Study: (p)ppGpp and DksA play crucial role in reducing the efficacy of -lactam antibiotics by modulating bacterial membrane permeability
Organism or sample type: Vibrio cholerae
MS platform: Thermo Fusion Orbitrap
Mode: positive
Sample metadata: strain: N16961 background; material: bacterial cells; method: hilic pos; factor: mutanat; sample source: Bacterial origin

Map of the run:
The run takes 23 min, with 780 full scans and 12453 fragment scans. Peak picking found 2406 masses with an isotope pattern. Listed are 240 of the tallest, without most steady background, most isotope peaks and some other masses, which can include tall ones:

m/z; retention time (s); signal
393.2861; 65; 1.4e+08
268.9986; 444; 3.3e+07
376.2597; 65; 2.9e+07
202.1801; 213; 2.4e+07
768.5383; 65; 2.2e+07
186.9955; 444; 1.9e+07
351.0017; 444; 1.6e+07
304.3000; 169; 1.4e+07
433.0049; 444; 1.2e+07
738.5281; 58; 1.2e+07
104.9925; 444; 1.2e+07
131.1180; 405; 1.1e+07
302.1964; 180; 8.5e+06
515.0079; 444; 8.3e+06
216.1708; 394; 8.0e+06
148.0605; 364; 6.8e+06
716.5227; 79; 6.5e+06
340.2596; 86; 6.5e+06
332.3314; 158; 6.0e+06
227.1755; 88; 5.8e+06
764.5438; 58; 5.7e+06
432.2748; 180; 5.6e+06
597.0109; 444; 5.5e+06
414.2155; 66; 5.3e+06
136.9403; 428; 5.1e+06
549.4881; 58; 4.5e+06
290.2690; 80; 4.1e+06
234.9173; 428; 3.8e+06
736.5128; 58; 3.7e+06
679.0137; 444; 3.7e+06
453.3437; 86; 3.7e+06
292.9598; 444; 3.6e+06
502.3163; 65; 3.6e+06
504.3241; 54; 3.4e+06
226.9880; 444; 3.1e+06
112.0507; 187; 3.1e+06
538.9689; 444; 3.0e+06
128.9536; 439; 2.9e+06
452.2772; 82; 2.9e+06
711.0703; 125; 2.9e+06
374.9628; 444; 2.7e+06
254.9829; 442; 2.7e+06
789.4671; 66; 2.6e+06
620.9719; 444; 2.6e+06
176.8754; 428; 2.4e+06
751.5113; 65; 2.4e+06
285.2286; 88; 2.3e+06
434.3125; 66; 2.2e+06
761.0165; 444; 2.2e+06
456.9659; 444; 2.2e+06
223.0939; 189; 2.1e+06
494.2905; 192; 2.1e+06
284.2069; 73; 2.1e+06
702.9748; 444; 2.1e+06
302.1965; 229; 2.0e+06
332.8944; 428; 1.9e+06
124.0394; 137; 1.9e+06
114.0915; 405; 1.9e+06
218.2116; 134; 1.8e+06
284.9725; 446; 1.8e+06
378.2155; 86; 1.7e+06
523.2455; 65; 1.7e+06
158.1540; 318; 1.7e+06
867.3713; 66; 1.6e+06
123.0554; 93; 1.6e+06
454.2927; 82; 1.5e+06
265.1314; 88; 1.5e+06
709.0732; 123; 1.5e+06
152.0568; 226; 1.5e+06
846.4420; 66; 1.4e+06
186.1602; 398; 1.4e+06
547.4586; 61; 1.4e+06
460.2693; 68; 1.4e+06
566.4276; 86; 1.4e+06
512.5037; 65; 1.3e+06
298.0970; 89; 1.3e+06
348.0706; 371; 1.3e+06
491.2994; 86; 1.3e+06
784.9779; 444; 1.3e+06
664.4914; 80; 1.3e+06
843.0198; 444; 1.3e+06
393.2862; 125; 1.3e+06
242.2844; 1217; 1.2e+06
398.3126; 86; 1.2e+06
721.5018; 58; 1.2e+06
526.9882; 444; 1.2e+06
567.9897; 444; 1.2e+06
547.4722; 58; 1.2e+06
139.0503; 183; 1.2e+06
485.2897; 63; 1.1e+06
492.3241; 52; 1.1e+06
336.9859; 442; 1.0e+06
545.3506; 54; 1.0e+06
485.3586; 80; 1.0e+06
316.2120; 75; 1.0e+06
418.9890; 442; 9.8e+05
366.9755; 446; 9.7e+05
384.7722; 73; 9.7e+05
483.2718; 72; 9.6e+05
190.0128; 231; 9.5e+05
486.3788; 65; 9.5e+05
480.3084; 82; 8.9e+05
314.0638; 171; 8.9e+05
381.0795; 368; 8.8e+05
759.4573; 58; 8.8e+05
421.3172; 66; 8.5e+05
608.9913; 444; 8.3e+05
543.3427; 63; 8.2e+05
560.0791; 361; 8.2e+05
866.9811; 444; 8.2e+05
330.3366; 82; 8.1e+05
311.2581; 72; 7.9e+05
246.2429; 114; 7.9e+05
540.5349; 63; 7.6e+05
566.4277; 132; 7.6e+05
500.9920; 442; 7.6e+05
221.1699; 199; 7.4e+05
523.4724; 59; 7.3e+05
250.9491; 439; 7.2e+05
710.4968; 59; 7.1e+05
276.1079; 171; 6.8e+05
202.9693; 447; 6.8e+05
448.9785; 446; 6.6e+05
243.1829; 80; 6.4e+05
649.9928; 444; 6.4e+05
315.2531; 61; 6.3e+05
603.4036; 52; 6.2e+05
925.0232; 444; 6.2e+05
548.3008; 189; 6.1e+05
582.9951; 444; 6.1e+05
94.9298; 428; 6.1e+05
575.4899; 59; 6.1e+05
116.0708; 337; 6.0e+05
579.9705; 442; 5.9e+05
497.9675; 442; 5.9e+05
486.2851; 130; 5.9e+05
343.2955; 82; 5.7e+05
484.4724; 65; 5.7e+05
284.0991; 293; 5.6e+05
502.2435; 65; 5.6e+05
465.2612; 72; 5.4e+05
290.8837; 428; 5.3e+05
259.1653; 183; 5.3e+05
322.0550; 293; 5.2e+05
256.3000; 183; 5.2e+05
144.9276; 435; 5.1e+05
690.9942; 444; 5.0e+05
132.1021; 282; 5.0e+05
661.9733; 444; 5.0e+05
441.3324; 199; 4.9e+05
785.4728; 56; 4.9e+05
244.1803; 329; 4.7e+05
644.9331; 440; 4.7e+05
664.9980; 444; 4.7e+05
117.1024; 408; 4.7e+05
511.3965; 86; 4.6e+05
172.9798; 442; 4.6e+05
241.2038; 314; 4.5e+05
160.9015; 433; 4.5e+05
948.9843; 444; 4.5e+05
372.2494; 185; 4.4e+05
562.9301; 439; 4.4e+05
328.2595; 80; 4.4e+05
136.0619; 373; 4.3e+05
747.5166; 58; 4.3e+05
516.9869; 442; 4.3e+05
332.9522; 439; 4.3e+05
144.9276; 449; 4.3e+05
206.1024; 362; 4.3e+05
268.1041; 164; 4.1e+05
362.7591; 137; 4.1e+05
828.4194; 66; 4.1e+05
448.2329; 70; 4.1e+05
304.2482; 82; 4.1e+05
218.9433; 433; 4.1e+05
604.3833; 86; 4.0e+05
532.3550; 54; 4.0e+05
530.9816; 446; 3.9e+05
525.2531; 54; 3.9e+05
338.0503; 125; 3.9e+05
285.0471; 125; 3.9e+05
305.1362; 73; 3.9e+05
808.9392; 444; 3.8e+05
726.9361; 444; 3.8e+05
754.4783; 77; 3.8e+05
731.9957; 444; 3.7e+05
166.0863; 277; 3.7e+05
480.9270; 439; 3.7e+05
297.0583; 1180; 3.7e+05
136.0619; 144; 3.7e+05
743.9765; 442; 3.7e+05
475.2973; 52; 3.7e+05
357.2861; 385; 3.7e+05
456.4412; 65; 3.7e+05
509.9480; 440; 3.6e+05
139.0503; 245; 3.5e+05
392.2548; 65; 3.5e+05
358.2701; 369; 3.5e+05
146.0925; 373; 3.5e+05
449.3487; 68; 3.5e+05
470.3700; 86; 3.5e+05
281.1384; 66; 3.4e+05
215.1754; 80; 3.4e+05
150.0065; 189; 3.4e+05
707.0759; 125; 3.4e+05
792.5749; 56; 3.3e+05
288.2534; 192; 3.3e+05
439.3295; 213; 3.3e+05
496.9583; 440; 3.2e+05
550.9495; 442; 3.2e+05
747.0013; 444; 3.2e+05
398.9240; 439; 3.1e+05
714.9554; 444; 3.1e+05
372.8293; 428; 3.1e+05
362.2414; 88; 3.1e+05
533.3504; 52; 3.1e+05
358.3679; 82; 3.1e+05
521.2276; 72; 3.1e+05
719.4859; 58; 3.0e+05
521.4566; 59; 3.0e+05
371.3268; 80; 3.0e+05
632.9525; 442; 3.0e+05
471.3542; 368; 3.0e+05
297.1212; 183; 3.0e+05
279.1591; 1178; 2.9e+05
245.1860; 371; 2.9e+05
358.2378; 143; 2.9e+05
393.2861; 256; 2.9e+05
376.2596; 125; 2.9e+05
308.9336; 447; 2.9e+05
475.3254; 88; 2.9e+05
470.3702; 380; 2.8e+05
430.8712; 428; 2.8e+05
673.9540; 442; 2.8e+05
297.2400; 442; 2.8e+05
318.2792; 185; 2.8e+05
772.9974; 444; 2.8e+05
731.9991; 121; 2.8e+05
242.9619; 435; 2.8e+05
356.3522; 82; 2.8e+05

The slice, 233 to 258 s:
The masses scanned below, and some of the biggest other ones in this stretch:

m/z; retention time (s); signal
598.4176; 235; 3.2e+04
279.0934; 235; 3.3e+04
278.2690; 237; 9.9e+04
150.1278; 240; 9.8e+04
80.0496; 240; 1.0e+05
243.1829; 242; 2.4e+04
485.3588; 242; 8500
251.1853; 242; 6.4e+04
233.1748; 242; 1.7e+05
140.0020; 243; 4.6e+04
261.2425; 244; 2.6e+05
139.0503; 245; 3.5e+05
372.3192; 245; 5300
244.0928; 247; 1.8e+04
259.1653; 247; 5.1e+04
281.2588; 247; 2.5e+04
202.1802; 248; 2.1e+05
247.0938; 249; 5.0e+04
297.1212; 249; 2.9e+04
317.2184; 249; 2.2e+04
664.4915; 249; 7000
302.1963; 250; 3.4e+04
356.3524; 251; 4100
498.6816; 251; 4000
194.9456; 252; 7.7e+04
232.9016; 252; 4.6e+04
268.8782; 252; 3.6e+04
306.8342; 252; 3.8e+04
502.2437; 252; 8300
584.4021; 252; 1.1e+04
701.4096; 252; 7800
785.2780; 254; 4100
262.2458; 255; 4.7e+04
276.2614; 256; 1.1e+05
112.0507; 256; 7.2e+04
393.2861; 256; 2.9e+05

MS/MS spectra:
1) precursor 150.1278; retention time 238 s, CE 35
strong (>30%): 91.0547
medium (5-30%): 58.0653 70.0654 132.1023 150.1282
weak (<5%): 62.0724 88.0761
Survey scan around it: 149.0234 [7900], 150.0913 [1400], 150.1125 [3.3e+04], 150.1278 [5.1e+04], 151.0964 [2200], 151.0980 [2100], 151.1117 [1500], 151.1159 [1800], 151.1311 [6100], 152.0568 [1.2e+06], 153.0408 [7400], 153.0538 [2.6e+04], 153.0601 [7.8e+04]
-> Tentatively Benzyltrimethylammonium, C[N+](C)(C)Cc1ccccc1 (C10H16N, [M]+).
Candidates for C10H16N [M]+, with the chance of each:
  0.62 Benzyltrimethylammonium, C[N+](C)(C)Cc1ccccc1
  0.38 none of these
Peaks:
  58.0653 C3H8N+ (loss of C7H8)
  70.0654 C4H8N+ (loss of C6H8)
  91.0547 C7H7+ (loss of C3H9N)
  150.1282 precursor

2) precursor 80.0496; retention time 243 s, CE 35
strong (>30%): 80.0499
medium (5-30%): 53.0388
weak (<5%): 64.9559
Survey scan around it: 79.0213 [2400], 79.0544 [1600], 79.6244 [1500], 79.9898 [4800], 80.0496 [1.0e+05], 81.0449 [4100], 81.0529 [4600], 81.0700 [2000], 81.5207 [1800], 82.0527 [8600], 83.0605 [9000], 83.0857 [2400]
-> Composition C5H6N+; not identified further. This scan alone may not settle the call.
Peaks:
  53.0388 C4H5+ (loss of HCN)
  80.0499 precursor

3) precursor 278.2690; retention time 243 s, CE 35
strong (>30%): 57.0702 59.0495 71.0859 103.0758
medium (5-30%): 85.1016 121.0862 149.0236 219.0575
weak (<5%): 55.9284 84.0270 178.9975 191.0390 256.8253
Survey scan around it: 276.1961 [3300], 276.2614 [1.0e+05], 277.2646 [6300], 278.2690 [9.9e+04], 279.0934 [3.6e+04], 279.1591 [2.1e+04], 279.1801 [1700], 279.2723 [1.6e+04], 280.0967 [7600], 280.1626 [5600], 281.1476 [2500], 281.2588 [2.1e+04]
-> Tentatively 1-[2-(2-methoxyethoxy)ethoxy]decane, CCCCCCCCCCOCCOCCOC or a related isomer (C15H32O3, [M+NH4]+). Likely class: Organooxygen compounds.
Peaks:
  57.0702 C4H9+
  59.0495 C3H7O+
  71.0859 C5H11+
  85.1016 C6H13+
  103.0758 C5H11O2+
  121.0862 C5H13O3+

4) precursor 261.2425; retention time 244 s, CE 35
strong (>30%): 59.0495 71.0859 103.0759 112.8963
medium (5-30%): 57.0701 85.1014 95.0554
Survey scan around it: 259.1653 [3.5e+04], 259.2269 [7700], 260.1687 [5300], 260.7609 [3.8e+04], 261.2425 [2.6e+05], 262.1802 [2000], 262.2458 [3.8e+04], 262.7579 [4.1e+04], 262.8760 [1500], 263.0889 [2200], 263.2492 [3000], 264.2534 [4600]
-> Likely formula C15H32O3 ([M+H]+, ion C15H33O3+). Likely class: Organooxygen compounds.
Candidates for C15H32O3 [M+H]+, with the chance of each:
  0.45 1-[2-(2-methoxyethoxy)ethoxy]decane, CCCCCCCCCCOCCOCCOC
  0.55 none of these
Peaks:
  57.0701 C4H9+
  59.0495 C3H7O+
  71.0859 C5H11+
  85.1014 C6H13+
  103.0759 C5H11O2+

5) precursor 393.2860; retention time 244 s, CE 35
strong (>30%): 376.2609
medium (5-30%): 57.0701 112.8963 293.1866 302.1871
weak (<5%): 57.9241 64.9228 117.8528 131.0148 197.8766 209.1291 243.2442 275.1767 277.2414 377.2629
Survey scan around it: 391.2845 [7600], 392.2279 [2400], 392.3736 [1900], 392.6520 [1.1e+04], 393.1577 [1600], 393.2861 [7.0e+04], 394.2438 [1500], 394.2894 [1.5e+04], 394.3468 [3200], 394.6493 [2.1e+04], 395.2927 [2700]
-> Tentatively CC(C)(C)C(=O)Nc1cc(NC(=O)C(C)(C)C)cc(NC(=O)C(C)(C)C)c1 or a related isomer (C21H33N3O3, [M+NH4]+). Likely class: Benzene and substituted derivatives.
Candidates for C21H33N3O3 [M+NH4]+, with the chance of each:
  0.36 CC(C)(C)C(=O)Nc1cc(NC(=O)C(C)(C)C)cc(NC(=O)C(C)(C)C)c1
  0.64 none of these
Peaks:
  57.0701 C4H9+
  209.1291 C11H17N2O2+
  293.1866 C16H25N2O3+
  376.2609 C21H34N3O3+ (loss of NH3)

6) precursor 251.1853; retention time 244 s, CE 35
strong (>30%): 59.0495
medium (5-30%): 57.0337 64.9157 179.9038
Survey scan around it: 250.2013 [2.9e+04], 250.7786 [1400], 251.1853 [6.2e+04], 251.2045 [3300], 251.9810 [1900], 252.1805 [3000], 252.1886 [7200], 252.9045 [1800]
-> Likely Tetrapropylene glycol, CC(O)COC(C)COC(C)COC(C)CO (C12H26O5, [M+H]+).
Candidates for C12H26O5 [M+H]+, with the chance of each:
  0.71 Tetrapropylene glycol, CC(O)COC(C)COC(C)COC(C)CO
  0.06 CC(O)COC(C)COCC(C)OCC(C)O
  0.23 none of these
Peaks:
  57.0337 C3H5O+
  59.0495 C3H7O+

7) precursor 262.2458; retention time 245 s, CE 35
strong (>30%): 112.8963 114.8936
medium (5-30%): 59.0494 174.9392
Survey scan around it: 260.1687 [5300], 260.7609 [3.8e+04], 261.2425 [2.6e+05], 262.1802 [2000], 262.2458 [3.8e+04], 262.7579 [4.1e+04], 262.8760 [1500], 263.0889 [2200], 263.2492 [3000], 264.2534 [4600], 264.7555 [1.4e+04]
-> Composition C15H33O3+; not identified further. What was isolated is the M+1 isotope of that ion. The spectrum may be mixed.

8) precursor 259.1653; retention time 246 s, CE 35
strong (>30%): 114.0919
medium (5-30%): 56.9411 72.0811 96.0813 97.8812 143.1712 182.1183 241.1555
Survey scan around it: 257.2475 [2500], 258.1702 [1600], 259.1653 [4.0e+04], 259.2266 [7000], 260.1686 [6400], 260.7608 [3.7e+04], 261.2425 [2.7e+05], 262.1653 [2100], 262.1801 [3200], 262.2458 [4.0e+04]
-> Likely formula C12H22N2O4 ([M+H]+, ion C12H23N2O4+).
Candidates for C12H22N2O4 [M+H]+, with the chance of each:
  0.15 NC(=O)CCCCCNC(=O)CCCCC(=O)O (in silico)
  0.85 none of these
Peaks:
  72.0811 C4H10N+
  96.0813 C6H10N+
  114.0919 C6H12NO+
  182.1183 C10H16NO2+ (loss of C2H7NO2)
  241.1555 C12H21N2O3+ (loss of H2O)

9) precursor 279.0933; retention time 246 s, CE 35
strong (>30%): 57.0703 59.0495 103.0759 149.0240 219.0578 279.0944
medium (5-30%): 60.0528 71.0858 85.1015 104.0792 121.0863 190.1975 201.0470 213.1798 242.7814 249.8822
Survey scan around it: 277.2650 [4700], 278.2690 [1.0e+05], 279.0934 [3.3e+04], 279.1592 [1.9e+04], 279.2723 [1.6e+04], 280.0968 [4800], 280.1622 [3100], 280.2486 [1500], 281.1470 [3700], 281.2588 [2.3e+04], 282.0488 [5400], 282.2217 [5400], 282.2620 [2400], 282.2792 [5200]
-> Best ion formula, uncertain: C18H16OP+. The spectrum may be mixed.

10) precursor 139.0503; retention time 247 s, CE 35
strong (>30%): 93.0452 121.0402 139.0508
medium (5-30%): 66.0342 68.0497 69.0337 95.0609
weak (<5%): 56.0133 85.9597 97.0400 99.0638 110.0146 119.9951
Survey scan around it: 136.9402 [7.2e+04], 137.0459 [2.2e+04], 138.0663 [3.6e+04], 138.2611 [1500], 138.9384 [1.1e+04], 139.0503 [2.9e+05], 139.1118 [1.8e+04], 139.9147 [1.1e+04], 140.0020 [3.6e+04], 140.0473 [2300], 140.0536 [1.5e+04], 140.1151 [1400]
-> [M+H]+ of Urocanic acid (C6H6N2O2); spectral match. O=C(O)C=Cc1c[nH]cn1. Compound class: Organoheterocyclic compounds / Azoles.
Peaks:
  66.0342 C4H4N+ (loss of C2H3NO2)
  68.0497 C4H6N+ (loss of C2HNO2)
  93.0452 C5H5N2+ (loss of CH2O2)
  95.0609 C5H7N2+ (loss of CO2)
  97.0400 C4H5N2O+ (loss of C2H2O)
  121.0402 C6H5N2O+ (loss of H2O)
  139.0508 precursor

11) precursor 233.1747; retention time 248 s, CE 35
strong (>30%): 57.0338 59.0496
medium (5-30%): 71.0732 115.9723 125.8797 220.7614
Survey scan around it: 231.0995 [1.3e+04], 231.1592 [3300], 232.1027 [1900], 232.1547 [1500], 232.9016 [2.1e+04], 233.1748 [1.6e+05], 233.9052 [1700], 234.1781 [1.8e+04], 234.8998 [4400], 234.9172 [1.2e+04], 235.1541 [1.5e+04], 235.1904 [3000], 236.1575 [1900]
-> Best ion formula, uncertain: C12H25O4+.
Candidates, with the chance of each:
  0.04 Tetrapropylene glycol, CC(O)COC(C)COC(C)COC(C)CO as [M+H-H2O]+
  0.04 CC=COCC(C)OCC(C)OCC(C)O as [M+H]+
  0.03 3-[3-(3-prop-2-enoxypropoxy)propoxy]propan-1-ol, C=CCOCCCOCCCOCCCO as [M+H]+
  0.03 CC=COC(C)COCC(C)OCC(C)O as [M+H]+ (in silico)
  0.86 none of these
Peaks:
  57.0338 C3H5O+
  59.0496 C3H7O+

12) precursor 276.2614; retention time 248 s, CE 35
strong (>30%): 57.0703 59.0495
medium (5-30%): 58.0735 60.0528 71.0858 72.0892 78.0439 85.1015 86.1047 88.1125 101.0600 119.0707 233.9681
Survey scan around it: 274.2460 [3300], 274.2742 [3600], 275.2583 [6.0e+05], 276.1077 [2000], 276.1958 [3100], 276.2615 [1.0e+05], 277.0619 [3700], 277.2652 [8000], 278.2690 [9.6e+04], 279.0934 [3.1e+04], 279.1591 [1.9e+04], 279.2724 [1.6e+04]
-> Likely formula C16H34O3 ([M+H]+, ion C16H35O3+). What was isolated is the M+1 isotope of that ion.

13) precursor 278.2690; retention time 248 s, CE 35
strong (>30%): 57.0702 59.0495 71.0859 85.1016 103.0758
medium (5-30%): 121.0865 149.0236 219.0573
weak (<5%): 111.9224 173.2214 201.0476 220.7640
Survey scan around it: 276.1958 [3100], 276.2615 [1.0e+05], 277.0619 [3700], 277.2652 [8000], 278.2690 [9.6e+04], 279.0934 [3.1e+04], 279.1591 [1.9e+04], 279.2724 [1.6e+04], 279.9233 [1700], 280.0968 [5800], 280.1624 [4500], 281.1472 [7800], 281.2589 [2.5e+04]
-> Tentatively 1-[2-(2-methoxyethoxy)ethoxy]decane, CCCCCCCCCCOCCOCCOC or a related isomer (C15H32O3, [M+NH4]+). Likely class: Organooxygen compounds.
Peaks:
  57.0702 C4H9+
  59.0495 C3H7O+
  71.0859 C5H11+
  85.1016 C6H13+
  103.0758 C5H11O2+
  121.0865 C5H13O3+

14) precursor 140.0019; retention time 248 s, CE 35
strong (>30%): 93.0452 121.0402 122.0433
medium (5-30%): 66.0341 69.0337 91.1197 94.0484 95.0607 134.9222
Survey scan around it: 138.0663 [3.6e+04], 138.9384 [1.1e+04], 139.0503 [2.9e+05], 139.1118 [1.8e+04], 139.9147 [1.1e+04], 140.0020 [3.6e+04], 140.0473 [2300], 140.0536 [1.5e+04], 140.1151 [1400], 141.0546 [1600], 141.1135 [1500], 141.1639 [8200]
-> No annotation.

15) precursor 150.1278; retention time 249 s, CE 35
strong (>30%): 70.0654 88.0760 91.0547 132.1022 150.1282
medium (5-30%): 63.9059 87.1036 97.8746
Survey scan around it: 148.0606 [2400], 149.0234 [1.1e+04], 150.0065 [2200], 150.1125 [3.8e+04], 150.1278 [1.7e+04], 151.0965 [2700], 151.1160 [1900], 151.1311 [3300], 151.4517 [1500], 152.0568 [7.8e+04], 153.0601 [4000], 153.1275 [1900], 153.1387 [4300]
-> Composition C10H16N+; not identified further. The spectrum may be mixed.

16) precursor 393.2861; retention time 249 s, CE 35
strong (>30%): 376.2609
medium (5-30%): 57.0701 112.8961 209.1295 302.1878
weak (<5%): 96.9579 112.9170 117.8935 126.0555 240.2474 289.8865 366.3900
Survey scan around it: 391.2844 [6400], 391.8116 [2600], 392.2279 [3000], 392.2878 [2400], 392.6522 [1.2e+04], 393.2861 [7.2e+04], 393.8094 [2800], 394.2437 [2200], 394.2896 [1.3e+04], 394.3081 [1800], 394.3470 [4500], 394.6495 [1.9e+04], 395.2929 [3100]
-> Tentatively CC(C)(C)C(=O)Nc1cc(NC(=O)C(C)(C)C)cc(NC(=O)C(C)(C)C)c1 or a related isomer (C21H33N3O3, [M+NH4]+). Likely class: Benzene and substituted derivatives.
Candidates for C21H33N3O3 [M+NH4]+, with the chance of each:
  0.36 CC(C)(C)C(=O)Nc1cc(NC(=O)C(C)(C)C)cc(NC(=O)C(C)(C)C)c1
  0.64 none of these
Peaks:
  57.0701 C4H9+
  209.1295 C11H17N2O2+
  302.1878 C19H26O3+•
  376.2609 C21H34N3O3+ (loss of NH3)

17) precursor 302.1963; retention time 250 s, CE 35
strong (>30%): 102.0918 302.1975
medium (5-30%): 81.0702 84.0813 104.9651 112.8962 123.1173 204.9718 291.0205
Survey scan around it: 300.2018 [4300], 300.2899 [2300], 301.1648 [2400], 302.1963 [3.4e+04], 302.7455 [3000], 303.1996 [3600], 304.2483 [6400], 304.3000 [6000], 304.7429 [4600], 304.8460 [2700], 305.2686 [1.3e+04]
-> Tentatively CC1(C)CC(OC(=O)CCC(=O)O)CC(C)(C)N1CCO (C15H27NO5, [M+H]+).
Candidates for C15H27NO5 [M+H]+, with the chance of each:
  0.61 CC1(C)CC(OC(=O)CCC(=O)O)CC(C)(C)N1CCO
  0.05 CC1(C)CC(O)CC(C)(C)N1CCOC(=O)CCC(=O)O
  0.04 CCON1C(C)(C)CC(OC(=O)CCC(=O)O)CC1(C)C
  0.03 CC(O)N1C(C)(C)CC(OC(=O)CCC(=O)O)CC1(C)C
  0.27 none of these
Peaks:
  81.0702 C6H9+
  84.0813 C5H10N+
  102.0918 C5H12NO+
  123.1173 C9H15+
  302.1975 precursor

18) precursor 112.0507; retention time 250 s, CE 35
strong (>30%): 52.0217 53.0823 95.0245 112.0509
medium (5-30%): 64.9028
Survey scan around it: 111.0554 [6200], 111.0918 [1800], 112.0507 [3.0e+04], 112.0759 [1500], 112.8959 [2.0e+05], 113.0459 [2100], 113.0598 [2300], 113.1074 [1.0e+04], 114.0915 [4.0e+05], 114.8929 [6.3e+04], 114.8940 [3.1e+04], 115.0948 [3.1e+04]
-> Likely formula C4H5N3O ([M+H]+, ion C4H6N3O+).

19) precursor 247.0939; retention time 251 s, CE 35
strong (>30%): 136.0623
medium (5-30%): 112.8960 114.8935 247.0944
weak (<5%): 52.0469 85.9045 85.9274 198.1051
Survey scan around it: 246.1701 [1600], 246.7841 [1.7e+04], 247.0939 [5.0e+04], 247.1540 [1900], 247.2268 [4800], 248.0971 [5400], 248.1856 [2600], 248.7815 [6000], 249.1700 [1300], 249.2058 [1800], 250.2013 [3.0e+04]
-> Unknown.

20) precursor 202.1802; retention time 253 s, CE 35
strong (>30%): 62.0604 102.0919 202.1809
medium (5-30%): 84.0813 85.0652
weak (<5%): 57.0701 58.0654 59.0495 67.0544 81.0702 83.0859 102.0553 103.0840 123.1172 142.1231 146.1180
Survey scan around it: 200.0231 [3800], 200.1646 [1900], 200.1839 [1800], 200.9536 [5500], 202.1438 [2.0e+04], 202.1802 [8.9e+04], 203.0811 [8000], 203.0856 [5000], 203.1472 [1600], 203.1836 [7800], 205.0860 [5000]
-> Putatively 4-Hydroxy-1-(2-hydroxyethyl)-2,2,6,6-tetramethylpiperidine (C11H23NO2, [M+H]+): CC1(C)CC(O)CC(C)(C)N1CCO.
Peaks:
  57.0701 C4H9+
  58.0654 C3H8N+
  59.0495 C3H7O+
  62.0604 C2H8NO+
  67.0544 C5H7+
  81.0702 C6H9+
  83.0859 C6H11+
  84.0813 C5H10N+ tetrahydropyridinium (piperidine type)
  85.0652 C5H9O+
  102.0919 C5H12NO+
  123.1172 C9H15+
  146.1180 C7H16NO2+ (loss of C4H8)
  202.1809 precursor

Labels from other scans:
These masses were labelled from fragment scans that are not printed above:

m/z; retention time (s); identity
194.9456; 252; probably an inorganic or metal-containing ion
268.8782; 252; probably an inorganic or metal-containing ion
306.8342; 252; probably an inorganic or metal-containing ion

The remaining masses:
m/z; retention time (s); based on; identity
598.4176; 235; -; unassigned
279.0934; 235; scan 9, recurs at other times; tentatively C18H16OP+ (the spectrum may be mixed) (perhaps background, or a peak's tail)
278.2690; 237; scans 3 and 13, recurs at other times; tentatively 1-[2-(2-methoxyethoxy)ethoxy]decane or an isomer, C15H32O3 [M+NH4]+, usually a lab contaminant (perhaps background, or a peak's tail)
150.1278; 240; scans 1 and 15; tentatively Benzyltrimethylammonium, C10H16N [M]+, usually a lab contaminant
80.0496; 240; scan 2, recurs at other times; probably C5H6N+ (perhaps background, or a peak's tail)
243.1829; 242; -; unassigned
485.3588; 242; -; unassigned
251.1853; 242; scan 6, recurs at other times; likely Tetrapropylene glycol, C12H26O5 [M+H]+, usually a lab contaminant (perhaps background, or a peak's tail)
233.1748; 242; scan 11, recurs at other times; tentatively C12H25O4+ (perhaps background, or a peak's tail)
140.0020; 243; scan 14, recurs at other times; unassigned (perhaps background, or a peak's tail)
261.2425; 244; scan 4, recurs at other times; probably C15H32O3 [M+H]+ (perhaps background, or a peak's tail)
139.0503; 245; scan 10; putatively Urocanic acid, C6H6N2O2 [M+H]+
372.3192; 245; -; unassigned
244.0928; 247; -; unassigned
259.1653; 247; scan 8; probably C12H22N2O4 [M+H]+
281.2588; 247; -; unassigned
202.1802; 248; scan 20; putatively 4-Hydroxy-1-(2-hydroxyethyl)-2,2,6,6-tetramethylpiperidine, C11H23NO2 [M+H]+, usually a lab contaminant
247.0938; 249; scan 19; unassigned
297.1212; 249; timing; probably [M+K]+ of the molecule that gives 259.1653 (C12H22N2O4)
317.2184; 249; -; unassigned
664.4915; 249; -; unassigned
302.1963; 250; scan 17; tentatively CC1(C)CC(OC(=O)CCC(=O)O)CC(C)(C)N1CCO, C15H27NO5 [M+H]+, usually a lab contaminant
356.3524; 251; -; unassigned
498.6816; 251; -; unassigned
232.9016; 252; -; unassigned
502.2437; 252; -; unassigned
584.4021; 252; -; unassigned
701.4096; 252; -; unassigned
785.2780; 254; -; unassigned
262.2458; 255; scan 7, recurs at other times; perhaps an isotope peak of C15H33O3+ (perhaps background, or a peak's tail)
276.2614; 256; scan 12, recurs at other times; perhaps an isotope peak of C16H35O3+ (perhaps background, or a peak's tail)
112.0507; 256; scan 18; probably C4H5N3O [M+H]+
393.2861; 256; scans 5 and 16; tentatively CC(C)(C)C(=O)Nc1cc(NC(=O)C(C)(C)C)cc(NC(=O)C(C)(C)C)c1 or an isomer, C21H33N3O3 [M+NH4]+, usually a lab contaminant

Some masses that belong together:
- At 247 s, 2 masses probably come from one molecule, C12H22N2O4: 259.1653 [M+H]+ and 297.1212 [M+K]+.